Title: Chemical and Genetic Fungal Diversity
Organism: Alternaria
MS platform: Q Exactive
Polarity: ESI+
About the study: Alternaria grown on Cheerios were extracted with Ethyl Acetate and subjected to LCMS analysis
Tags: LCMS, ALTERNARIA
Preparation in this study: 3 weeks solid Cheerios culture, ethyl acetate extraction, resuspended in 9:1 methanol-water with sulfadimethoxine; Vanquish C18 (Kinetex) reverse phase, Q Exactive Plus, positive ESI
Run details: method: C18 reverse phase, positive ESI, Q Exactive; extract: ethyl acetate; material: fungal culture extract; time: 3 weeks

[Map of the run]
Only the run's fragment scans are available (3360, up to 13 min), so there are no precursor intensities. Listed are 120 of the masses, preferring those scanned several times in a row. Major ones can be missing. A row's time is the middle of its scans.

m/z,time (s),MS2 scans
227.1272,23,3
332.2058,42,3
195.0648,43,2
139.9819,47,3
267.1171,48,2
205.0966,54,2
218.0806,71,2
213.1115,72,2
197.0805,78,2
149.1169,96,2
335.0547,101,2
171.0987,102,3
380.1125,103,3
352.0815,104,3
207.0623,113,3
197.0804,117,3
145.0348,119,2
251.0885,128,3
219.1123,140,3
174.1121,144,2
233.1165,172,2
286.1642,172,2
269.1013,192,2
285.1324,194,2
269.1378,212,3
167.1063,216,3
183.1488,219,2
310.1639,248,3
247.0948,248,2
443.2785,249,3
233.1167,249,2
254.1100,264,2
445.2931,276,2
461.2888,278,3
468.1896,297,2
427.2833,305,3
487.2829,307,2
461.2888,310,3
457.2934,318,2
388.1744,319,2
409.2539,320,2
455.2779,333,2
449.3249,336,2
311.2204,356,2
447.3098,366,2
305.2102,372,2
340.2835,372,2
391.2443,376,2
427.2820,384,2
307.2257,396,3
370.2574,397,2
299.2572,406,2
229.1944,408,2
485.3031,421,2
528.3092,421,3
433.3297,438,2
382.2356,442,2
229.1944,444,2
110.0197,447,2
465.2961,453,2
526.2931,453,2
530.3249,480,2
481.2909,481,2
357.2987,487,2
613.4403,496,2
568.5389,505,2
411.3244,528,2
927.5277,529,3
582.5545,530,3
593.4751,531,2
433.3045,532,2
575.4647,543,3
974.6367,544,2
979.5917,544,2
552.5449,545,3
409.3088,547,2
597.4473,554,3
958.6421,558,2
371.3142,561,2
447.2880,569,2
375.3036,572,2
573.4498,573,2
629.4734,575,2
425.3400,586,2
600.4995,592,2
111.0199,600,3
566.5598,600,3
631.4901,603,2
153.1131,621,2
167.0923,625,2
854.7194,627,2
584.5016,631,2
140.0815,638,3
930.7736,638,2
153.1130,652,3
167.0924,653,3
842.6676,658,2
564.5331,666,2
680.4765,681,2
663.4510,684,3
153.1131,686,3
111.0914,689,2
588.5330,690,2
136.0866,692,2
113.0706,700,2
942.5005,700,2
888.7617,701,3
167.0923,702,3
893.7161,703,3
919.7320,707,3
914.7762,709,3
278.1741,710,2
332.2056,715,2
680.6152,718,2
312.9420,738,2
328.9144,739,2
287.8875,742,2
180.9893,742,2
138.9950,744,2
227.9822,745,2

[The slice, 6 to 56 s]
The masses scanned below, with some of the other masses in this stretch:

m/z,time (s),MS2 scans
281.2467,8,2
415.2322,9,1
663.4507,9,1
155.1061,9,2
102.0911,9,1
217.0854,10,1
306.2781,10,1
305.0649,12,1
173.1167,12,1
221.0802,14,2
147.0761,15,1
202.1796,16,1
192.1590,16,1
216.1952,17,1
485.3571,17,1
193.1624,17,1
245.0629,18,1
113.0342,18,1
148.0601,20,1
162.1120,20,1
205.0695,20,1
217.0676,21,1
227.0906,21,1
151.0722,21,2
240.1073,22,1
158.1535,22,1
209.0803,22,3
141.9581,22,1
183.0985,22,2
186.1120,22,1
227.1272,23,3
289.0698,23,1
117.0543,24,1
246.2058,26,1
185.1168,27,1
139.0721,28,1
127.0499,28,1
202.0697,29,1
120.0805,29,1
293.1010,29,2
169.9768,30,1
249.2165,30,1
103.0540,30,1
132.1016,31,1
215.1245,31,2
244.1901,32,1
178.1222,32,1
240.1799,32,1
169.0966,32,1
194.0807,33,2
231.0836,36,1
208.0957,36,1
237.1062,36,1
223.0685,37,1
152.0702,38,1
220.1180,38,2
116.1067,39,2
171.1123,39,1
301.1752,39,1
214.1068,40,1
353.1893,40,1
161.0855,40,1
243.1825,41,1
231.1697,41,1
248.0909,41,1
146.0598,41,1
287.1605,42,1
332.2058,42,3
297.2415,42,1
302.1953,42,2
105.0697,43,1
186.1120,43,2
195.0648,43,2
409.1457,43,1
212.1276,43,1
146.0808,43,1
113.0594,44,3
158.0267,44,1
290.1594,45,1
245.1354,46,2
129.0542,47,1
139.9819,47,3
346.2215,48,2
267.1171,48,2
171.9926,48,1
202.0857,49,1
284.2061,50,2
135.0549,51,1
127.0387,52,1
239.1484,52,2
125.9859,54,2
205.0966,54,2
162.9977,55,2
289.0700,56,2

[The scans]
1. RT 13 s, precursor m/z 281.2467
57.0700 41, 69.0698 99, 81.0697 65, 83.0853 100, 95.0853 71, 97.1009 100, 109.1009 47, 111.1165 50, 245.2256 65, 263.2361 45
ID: Ion formula C18H33O2+; adduct and structure open. (p = 1.00).
Assigned peaks:
263.2361 C18H31O+
245.2256 C18H29+
111.1165 C8H15+
109.1009 C8H13+
97.1009 C7H13+
95.0853 C7H11+
83.0853 C6H11+
81.0697 C6H9+
69.0698 C5H9+
57.0700 C4H9+

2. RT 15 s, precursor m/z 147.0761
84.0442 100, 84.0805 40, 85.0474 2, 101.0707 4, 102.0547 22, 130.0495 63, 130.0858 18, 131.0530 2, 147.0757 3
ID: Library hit: Glutamine; C5H10N2O3; [M+H]+; OC(=N)CCC(N)C(=O)O. Class: Carboxylic acids and derivatives.
Assigned peaks:
147.0757 precursor
130.0495 C5H8NO3+
102.0547 C4H8NO2+
101.0707 C4H9N2O+
84.0442 C4H6NO+

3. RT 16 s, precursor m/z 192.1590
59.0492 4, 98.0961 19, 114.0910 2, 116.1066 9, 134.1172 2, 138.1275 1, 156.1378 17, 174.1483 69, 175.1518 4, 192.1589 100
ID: C9H21NO3, seen as [M+H]+. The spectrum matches Triisopropanolamine, CC(O)CN(CC(C)O)CC(C)O (MSI level 2).
Assigned peaks:
192.1589 precursor
174.1483 C9H20NO2+
156.1378 C9H18NO+
138.1275 C9H16N+
116.1066 C6H14NO+
114.0910 C6H12NO+
98.0961 C6H12N+
59.0492 C3H7O+

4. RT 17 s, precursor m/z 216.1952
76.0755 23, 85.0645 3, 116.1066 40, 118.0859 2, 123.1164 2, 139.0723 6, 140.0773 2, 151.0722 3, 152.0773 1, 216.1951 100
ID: C12H26NO2+; most likely C12H25NO2 as [M+H]+. No structure assigned. (p = 0.97).
Assigned peaks:
216.1951 precursor
123.1164 C9H15+
116.1066 C6H14NO+
85.0645 C5H9O+
76.0755 C3H10NO+

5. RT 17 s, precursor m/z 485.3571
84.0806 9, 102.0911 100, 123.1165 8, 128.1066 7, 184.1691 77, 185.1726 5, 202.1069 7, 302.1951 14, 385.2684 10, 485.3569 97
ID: C26H49N2O6+; most likely C26H48N2O6 as [M+H]+. No structure assigned. (p = 0.98). Likely class: Piperidines.
Possible structures for C26H48N2O6 [M+H]+ (probability):
0.49 CC1(C)CC(OC(=O)CCC(=O)OC2CC(C)(C)N(CCO)C(C)(C)C2)CC(C)(C)N1CCO
0.05 CCON1C(C)(C)CC(OC(=O)CCC(=O)OC2CC(C)(C)N(OCC)C(C)(C)C2)CC1(C)C
0.46 other
Assigned peaks:
485.3569 precursor
385.2684 C20H37N2O5+
302.1951 C15H28NO5+
202.1069 C9H16NO4+
184.1691 C11H22NO+
128.1066 C7H14NO+
123.1165 C9H15+
102.0911 C5H12NO+
84.0806 C5H10N+

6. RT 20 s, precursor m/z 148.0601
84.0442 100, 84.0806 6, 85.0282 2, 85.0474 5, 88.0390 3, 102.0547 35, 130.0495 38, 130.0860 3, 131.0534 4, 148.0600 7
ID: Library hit: glutamic acid; C5H9NO4; [M+H]+; NC(CCC(=O)O)C(=O)O. Class: Organic acids and derivatives / Carboxylic acids and derivatives.
Assigned peaks:
148.0600 precursor
130.0495 C5H8NO3+
102.0547 C4H8NO2+
85.0282 C4H5O2+
84.0442 C4H6NO+

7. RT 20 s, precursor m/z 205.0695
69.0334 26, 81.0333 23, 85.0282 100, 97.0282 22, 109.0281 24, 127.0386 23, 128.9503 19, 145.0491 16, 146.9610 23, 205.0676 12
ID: Ion formula C8H13O6+; adduct and structure open. (p = 1.00).
Assigned peaks:
205.0676 precursor
145.0491 C6H9O4+
127.0386 C6H7O3+
109.0281 C6H5O2+
97.0282 C5H5O2+
85.0282 C4H5O2+
81.0333 C5H5O+
69.0334 C4H5O+

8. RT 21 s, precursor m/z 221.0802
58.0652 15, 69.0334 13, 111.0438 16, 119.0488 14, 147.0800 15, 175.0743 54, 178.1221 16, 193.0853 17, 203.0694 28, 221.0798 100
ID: Ion formula C12H13O4+; adduct and structure open. (p = 1.00).
Assigned peaks:
221.0798 precursor
203.0694 C12H11O3+
193.0853 C11H13O3+
175.0743 C11H11O2+
147.0800 C10H11O+
119.0488 C8H7O+
111.0438 C6H7O2+
69.0334 C4H5O+

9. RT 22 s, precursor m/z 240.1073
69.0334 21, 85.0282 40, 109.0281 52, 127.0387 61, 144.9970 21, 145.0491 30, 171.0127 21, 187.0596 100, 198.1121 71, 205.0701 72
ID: C8H18NO7+; most likely C8H14O7 as [M+NH4]+. No structure assigned. (p = 0.94).
Assigned peaks:
205.0701 C8H13O6+
187.0596 C8H11O5+
145.0491 C6H9O4+
127.0387 C6H7O3+
109.0281 C6H5O2+
85.0282 C4H5O2+
69.0334 C4H5O+

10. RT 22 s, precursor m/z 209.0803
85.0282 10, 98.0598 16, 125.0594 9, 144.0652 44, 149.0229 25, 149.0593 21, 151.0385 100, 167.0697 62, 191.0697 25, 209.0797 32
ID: C11H13O4+; most likely C11H12O4 as [M+H]+. No structure assigned. (p = 0.91).
Assigned peaks:
209.0797 precursor
191.0697 C11H11O3+
167.0697 C9H11O3+
151.0385 C8H7O3+
149.0593 C9H9O2+
149.0229 C8H5O3+
125.0594 C7H9O2+
85.0282 C4H5O2+

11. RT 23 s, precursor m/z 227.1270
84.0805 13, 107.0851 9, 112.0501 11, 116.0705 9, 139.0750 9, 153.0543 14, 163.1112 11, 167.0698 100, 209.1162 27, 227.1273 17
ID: Ion C12H19O4+; neutral C12H18O4, RDBE 4; structure open.
Assigned peaks:
227.1273 precursor
209.1162 C12H17O3+
167.0698 C9H11O3+
163.1112 C11H15O+
153.0543 C8H9O3+
139.0750 C8H11O2+
107.0851 C8H11+

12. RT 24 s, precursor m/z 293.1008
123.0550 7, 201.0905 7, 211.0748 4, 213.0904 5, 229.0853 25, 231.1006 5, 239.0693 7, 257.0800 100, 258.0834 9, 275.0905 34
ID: Level 2: Altenuene | C15H16O6 | [M+H]+ | COc1cc(O)c2c(c1)C1=CC(O)C(O)CC1(C)OC2=O. Belongs to Benzopyrans.
Assigned peaks:
275.0905 C15H15O5+
257.0800 C15H13O4+
239.0693 C15H11O3+
231.1006 C14H15O3+
229.0853 C14H13O3+
213.0904 C14H13O2+
211.0748 C14H11O2+
201.0905 C13H13O2+

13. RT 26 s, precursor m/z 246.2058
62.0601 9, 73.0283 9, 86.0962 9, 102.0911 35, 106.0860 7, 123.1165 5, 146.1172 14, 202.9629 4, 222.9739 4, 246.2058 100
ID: Ion formula C13H28NO3+; adduct and structure open. (p = 0.94).
Assigned peaks:
246.2058 precursor
146.1172 C7H16NO2+
123.1165 C9H15+
106.0860 C4H12NO2+
102.0911 C5H12NO+
86.0962 C5H12N+
73.0283 C3H5O2+
62.0601 C2H8NO+

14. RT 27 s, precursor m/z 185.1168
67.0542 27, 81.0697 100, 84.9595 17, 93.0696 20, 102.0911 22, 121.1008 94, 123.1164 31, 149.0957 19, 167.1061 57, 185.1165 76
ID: C10H17O3+; most likely C10H16O3 as [M+H]+. No structure assigned. (p = 0.93).
Assigned peaks:
185.1165 precursor
167.1061 C10H15O2+
149.0957 C10H13O+
123.1164 C9H15+
93.0696 C7H9+
81.0697 C6H9+
67.0542 C5H7+

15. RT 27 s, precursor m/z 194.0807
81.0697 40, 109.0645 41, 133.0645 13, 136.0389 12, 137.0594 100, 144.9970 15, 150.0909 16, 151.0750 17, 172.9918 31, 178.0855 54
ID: Ion formula C10H12NO3+; adduct and structure open. (p = 0.96).
Assigned peaks:
151.0750 C9H11O2+
150.0909 C9H12NO+
137.0594 C8H9O2+
136.0389 C7H6NO2+
133.0645 C9H9O+
109.0645 C7H9O+
81.0697 C6H9+

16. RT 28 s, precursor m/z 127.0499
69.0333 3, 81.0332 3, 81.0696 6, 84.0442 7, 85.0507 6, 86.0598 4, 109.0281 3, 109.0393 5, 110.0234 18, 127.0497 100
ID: C5H7N2O2+; most likely C5H6N2O2 as [M+H]+. No structure assigned. (p = 0.98).
Possible structures for C5H6N2O2 [M+H]+ (probability):
0.15 Thymine, Cc1cnc(O)nc1O
0.85 other
Assigned peaks:
127.0497 precursor
110.0234 C5H4NO2+
109.0393 C5H5N2O+
84.0442 C4H6NO+
69.0333 C4H5O+

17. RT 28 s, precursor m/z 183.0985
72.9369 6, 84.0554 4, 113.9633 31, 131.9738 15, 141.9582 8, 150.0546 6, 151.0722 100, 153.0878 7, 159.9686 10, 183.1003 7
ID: Ion formula C6H11N6O+; adduct and structure open. May be an in-source fragment. (p = 0.91).
Assigned peaks:
183.1003 precursor
84.0554 C3H6N3+

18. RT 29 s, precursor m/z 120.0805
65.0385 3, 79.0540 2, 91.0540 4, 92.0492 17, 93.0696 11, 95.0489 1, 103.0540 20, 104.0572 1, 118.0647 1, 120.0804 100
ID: Ion formula C8H10N+; adduct and structure open. (p = 1.00).
Assigned peaks:
120.0804 precursor
103.0540 C8H7+
93.0696 C7H9+
92.0492 C6H6N+
91.0540 C7H7+
79.0540 C6H7+
65.0385 C5H5+

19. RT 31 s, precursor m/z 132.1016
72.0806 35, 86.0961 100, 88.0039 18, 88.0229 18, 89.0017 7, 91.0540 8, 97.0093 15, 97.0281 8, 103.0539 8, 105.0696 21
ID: C6H14NO2+; most likely C6H13NO2 as [M+H]+. No structure assigned. (p = 0.93). Likely class: Carboxylic acids and derivatives.
Possible structures for C6H13NO2 [M+H]+ (probability):
0.47 Leucine, CC(C)CC(N)C(=O)O
0.08 Isoleucine, CCC(C)C(N)C(=O)O
0.03 Norleucine, CCCCC(N)C(=O)O
0.42 other
Assigned peaks:
86.0961 C5H12N+
72.0806 C4H10N+

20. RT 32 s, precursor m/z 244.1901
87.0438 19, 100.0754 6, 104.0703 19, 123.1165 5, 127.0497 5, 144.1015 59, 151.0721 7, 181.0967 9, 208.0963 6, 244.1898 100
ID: C13H26NO3+; most likely C13H25NO3 as [M+H]+. No structure assigned. (p = 0.91). Likely class: Piperidines.
Possible structures for C13H25NO3 [M+H]+ (probability):
0.13 CC(=O)OCCN1C(C)(C)CC(O)CC1(C)C (in silico)
0.06 CC1(C)CC(O)CC(C)(C)N1CCCC(=O)O
0.81 other
Assigned peaks:
244.1898 precursor
144.1015 C7H14NO2+
123.1165 C9H15+
104.0703 C4H10NO2+
100.0754 C5H10NO+
87.0438 C4H7O2+

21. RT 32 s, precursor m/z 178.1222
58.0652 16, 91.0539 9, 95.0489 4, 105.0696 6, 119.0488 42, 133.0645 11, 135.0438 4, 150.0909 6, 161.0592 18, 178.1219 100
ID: Ion formula C11H16NO+; adduct and structure open. (p = 0.96).
Possible structures for C11H16NO [M]+ (probability):
0.25 (2-formylphenyl)methyl-trimethylazanium, C[N+](C)(C)Cc1ccccc1C=O
0.04 trimethyl(phenacyl)azanium, C[N+](C)(C)CC(=O)c1ccccc1
0.03 (3-formylphenyl)methyl-trimethylazanium, C[N+](C)(C)Cc1cccc(C=O)c1
0.68 other
Assigned peaks:
178.1219 precursor
150.0909 C9H12NO+
133.0645 C9H9O+
119.0488 C8H7O+
105.0696 C8H9+
95.0489 C6H7O+
91.0539 C7H7+
58.0652 C3H8N+

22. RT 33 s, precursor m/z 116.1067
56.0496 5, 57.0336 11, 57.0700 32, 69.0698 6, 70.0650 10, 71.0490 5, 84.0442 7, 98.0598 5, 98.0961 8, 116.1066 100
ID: Ion formula C6H14NO+; adduct and structure open. (p = 1.00).
Assigned peaks:
116.1066 precursor
98.0961 C6H12N+
71.0490 C4H7O+
70.0650 C4H8N+
69.0698 C5H9+
57.0700 C4H9+
57.0336 C3H5O+
56.0496 C3H6N+

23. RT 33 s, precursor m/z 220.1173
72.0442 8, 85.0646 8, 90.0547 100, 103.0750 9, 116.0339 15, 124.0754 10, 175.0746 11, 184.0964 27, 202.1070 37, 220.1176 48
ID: Formula C9H17NO5, ion [M+H]+. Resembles pantothenic acid (CC(C)(CO)C(O)C(=O)NCCC(=O)O) but not peak for peak; possibly an isomer. Compound class: Organooxygen compounds.
Assigned peaks:
220.1176 precursor
202.1070 C9H16NO4+
184.0964 C9H14NO3+
124.0754 C7H10NO+
116.0339 C4H6NO3+
103.0750 C5H11O2+
90.0547 C3H8NO2+
85.0646 C5H9O+
72.0442 C3H6NO+

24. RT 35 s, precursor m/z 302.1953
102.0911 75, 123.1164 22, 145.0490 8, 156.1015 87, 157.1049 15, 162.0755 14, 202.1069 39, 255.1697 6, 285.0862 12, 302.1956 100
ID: C15H28NO5+; most likely C15H27NO5 as [M+H]+. No structure assigned. (p = 0.95).
Assigned peaks:
302.1956 precursor
202.1069 C9H16NO4+
162.0755 C6H12NO4+
156.1015 C8H14NO2+
145.0490 C6H9O4+
123.1164 C9H15+
102.0911 C5H12NO+

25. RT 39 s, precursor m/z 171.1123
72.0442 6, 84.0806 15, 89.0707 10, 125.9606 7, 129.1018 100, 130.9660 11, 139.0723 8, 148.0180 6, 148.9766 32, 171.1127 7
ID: C8H15N2O2+; most likely C8H14N2O2 as [M+H]+. No structure assigned. (p = 0.81).
Assigned peaks:
171.1127 precursor
129.1018 C6H13N2O+
89.0707 C3H9N2O+
84.0806 C5H10N+
72.0442 C3H6NO+

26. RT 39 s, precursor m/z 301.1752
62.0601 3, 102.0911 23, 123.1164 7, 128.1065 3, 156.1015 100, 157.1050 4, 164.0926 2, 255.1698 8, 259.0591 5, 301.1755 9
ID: Level 4: C14H24N2O5 | [M+H]+.
Assigned peaks:
301.1755 precursor
255.1698 C13H23N2O3+
156.1015 C8H14NO2+
123.1164 C9H15+
102.0911 C5H12NO+

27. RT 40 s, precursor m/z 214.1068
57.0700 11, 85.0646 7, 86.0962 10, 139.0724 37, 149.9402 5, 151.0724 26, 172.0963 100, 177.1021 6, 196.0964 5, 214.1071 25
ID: C10H16NO4+; most likely C10H15NO4 as [M+H]+. No structure assigned. (p = 0.85).
Assigned peaks:
214.1071 precursor
196.0964 C10H14NO3+
172.0963 C8H14NO3+
86.0962 C5H12N+
85.0646 C5H9O+
57.0700 C4H9+

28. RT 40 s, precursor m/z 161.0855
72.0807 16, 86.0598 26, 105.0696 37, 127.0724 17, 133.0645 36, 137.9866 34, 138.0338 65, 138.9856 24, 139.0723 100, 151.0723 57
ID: Small ions: 86.0598 C4H8NO+, 72.0807 C4H10N+.

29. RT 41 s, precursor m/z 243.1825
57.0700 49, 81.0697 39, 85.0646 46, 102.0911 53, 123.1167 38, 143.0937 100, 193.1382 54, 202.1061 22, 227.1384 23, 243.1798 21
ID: Small ions: 123.1167 C9H15+, 102.0911 C5H12NO+, 81.0697 C6H9+, 57.0700 C4H9+.

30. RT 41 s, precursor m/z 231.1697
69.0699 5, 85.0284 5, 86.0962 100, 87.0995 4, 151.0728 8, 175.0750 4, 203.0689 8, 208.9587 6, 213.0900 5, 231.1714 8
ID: [M+H]+ of C11H22N2O3; a weak lead is H-Ile-Val-OH, CCC(C)C(N)C(=O)NC(C(=O)O)C(C)C or something close to it. (p = 0.54). Likely class: Carboxylic acids and derivatives.
Possible structures for C11H22N2O3 [M+H]+ (probability):
0.42 H-Ile-Val-OH, CCC(C)C(N)C(=O)NC(C(=O)O)C(C)C
0.06 Leucylvaline, CC(C)CC(N)C(=O)NC(C(=O)O)C(C)C
0.52 other
Assigned peaks:
231.1714 precursor
86.0962 C5H12N+
85.0284 C4H5O2+
69.0699 C5H9+

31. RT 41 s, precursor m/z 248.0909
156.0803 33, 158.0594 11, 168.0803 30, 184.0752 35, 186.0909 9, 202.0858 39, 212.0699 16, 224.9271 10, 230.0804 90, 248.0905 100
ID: Ion C13H14NO4+; neutral C13H13NO4, RDBE 8; structure open.
Assigned peaks:
248.0905 precursor
230.0804 C13H12NO3+
212.0699 C13H10NO2+
202.0858 C12H12NO2+
186.0909 C12H12NO+
184.0752 C12H10NO+
168.0803 C12H10N+
158.0594 C10H8NO+
156.0803 C11H10N+

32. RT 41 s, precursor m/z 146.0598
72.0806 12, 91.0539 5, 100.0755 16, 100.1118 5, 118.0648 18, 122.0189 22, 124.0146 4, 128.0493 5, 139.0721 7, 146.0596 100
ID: Tentative composition C9H8NO+.

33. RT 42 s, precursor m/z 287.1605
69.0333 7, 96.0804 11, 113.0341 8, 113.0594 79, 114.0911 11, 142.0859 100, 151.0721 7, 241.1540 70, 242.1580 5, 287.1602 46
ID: Small ions: 142.0859 C7H12NO2+, 114.0911 C6H12NO+, 113.0594 C6H9O2+, 113.0341 C4H5N2O2+, 96.0804 C6H10N+, 69.0333 C4H5O+.

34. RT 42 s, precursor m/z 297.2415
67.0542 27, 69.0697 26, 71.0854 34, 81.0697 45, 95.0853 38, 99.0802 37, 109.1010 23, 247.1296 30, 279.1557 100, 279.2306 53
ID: Ion formula C18H33O3+; adduct and structure open. (p = 1.00).
Assigned peaks:
279.2306 C18H31O2+
109.1010 C8H13+
99.0802 C6H11O+
95.0853 C7H11+
81.0697 C6H9+
71.0854 C5H11+
69.0697 C5H9+
67.0542 C5H7+

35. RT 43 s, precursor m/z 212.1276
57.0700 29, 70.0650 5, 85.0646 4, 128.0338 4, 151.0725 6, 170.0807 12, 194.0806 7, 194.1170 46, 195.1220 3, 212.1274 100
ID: C11H18NO3+; most likely C11H17NO3 as [M+H]+. No structure assigned. (p = 0.75).
Assigned peaks:
212.1274 precursor
194.1170 C11H16NO2+
170.0807 C8H12NO3+
128.0338 C5H6NO3+
85.0646 C5H9O+
70.0650 C4H8N+
57.0700 C4H9+

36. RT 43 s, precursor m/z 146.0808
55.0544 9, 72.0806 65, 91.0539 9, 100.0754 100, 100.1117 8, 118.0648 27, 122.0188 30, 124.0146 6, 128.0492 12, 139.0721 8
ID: C6H12NO3+; most likely C6H11NO3 as [M+H]+. No structure assigned. (p = 0.97). Likely class: Carboxylic acids and derivatives.
Possible structures for C6H11NO3 [M+H]+ (probability):
0.48 2-formamido-3-methylbutanoic acid, CC(C)C(NC=O)C(=O)O
0.52 other
Assigned peaks:
100.0754 C5H10NO+
72.0806 C4H10N+
55.0544 C4H7+

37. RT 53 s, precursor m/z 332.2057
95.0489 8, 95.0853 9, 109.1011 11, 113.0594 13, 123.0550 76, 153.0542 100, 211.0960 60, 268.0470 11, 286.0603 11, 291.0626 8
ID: Tentative composition C16H30NO6+. A better scan would help confirm this. Some main peaks are unassigned, so the spectrum may be mixed.

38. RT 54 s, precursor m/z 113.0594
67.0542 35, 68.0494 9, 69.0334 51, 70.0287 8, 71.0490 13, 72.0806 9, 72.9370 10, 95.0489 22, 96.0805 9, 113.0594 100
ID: Ion formula C6H9O2+; adduct and structure open. (p = 1.00).
Possible structures for C6H10O3 [M+H-H2O]+ (probability):
0.14 (Hydroxyethyl)methacrylate, C=C(C)C(=O)OCCO
0.86 other
Assigned peaks:
113.0594 precursor
95.0489 C6H7O+
71.0490 C4H7O+
69.0334 C4H5O+
67.0542 C5H7+

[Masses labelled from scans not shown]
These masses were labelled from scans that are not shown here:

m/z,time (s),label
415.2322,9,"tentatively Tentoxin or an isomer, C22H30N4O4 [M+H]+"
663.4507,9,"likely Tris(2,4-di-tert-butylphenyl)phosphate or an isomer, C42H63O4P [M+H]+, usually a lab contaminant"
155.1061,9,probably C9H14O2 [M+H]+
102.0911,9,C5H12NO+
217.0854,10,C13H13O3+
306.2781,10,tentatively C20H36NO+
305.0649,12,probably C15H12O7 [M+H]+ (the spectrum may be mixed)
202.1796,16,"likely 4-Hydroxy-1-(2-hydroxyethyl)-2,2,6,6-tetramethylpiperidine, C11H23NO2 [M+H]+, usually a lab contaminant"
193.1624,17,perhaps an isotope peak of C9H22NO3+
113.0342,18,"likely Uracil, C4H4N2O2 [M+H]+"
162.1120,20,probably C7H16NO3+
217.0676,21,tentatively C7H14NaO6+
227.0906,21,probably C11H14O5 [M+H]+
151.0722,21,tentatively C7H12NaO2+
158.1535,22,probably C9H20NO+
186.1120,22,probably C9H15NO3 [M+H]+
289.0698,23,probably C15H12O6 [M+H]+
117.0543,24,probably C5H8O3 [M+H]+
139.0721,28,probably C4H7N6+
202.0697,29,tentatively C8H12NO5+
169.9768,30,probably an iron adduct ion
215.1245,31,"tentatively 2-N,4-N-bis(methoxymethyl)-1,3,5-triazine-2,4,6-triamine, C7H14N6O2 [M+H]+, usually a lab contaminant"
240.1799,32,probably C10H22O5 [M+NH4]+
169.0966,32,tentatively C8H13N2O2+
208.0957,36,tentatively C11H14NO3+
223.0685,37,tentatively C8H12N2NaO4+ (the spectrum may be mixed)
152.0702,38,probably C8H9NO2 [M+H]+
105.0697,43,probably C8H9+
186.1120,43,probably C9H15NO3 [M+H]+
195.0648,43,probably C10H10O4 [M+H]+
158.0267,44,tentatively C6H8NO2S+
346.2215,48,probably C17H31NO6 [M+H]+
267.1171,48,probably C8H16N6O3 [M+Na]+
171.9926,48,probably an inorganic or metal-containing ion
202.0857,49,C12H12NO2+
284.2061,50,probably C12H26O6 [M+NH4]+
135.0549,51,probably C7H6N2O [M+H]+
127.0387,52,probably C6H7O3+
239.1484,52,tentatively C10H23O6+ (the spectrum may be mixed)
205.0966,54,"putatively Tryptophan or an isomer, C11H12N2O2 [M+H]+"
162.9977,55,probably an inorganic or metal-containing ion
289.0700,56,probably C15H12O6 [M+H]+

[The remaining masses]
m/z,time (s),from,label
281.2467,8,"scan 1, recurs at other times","C18H33O2+ (perhaps background, or a peak's tail)"
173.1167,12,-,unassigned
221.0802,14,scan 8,C12H13O4+
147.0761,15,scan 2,"putatively Glutamine, C5H10N2O3 [M+H]+"
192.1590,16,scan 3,"putatively Triisopropanolamine, C9H21NO3 [M+H]+, usually a lab contaminant"
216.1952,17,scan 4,probably C12H25NO2 [M+H]+
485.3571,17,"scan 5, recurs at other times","probably C26H48N2O6 [M+H]+ (perhaps background, or a peak's tail)"
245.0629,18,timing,probably [M+Na]+ of the molecule that gives 240.1073 (C8H14O7)
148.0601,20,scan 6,"putatively glutamic acid, C5H9NO4 [M+H]+"
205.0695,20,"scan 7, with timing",probably [M+H-H2O]+ of the molecule that gives 240.1073 (C8H14O7)
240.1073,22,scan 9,probably C8H14O7 [M+NH4]+
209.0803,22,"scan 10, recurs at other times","probably C11H12O4 [M+H]+ (perhaps background, or a peak's tail)"
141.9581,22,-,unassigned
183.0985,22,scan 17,probably C6H11N6O+
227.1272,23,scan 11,C12H19O4+
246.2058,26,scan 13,C13H28NO3+
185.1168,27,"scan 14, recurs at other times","probably C10H16O3 [M+H]+ (perhaps background, or a peak's tail)"
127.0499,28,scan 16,probably C5H6N2O2 [M+H]+
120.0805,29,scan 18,C8H10N+
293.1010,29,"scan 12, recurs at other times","putatively Altenuene, C15H16O6 [M+H]+ (perhaps background, or a peak's tail)"
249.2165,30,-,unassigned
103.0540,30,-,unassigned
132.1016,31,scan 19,probably C6H13NO2 [M+H]+
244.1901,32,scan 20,probably C13H25NO3 [M+H]+
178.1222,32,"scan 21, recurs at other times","C11H16NO+ (perhaps background, or a peak's tail)"
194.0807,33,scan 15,C10H12NO3+
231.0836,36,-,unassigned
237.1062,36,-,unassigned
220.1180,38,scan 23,"tentatively pantothenic acid or an isomer, C9H17NO5 [M+H]+"
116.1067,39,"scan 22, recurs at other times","C6H14NO+ (perhaps background, or a peak's tail)"
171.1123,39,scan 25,probably C8H14N2O2 [M+H]+
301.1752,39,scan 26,probably C14H24N2O5 [M+H]+
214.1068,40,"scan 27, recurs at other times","probably C10H15NO4 [M+H]+ (perhaps background, or a peak's tail)"
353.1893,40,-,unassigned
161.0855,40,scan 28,unassigned
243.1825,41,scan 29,unassigned
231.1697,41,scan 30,"tentatively H-Ile-Val-OH or an isomer, C11H22N2O3 [M+H]+"
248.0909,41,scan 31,C13H14NO4+
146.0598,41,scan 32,tentatively C9H8NO+
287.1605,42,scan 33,unassigned
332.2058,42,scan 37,tentatively C16H30NO6+ (the spectrum may be mixed)
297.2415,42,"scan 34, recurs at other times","C18H33O3+ (perhaps background, or a peak's tail)"
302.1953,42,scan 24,probably C15H27NO5 [M+H]+
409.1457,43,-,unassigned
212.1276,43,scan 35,probably C11H17NO3 [M+H]+
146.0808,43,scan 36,probably C6H11NO3 [M+H]+
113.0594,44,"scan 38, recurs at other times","C6H9O2+ (perhaps background, or a peak's tail)"
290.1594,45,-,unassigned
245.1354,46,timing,probably [M+H]+ of the molecule that gives 267.1171 (C8H16N6O3)
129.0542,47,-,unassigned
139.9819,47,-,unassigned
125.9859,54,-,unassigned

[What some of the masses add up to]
- At 22 s, 3 masses probably come from one molecule, C8H14O7: 240.1073 [M+NH4]+, 245.0629 [M+Na]+ and 205.0695 [M+H-H2O]+.
- At 48 s, 2 masses probably come from one molecule, C8H16N6O3: 267.1171 [M+Na]+ and 245.1354 [M+H]+.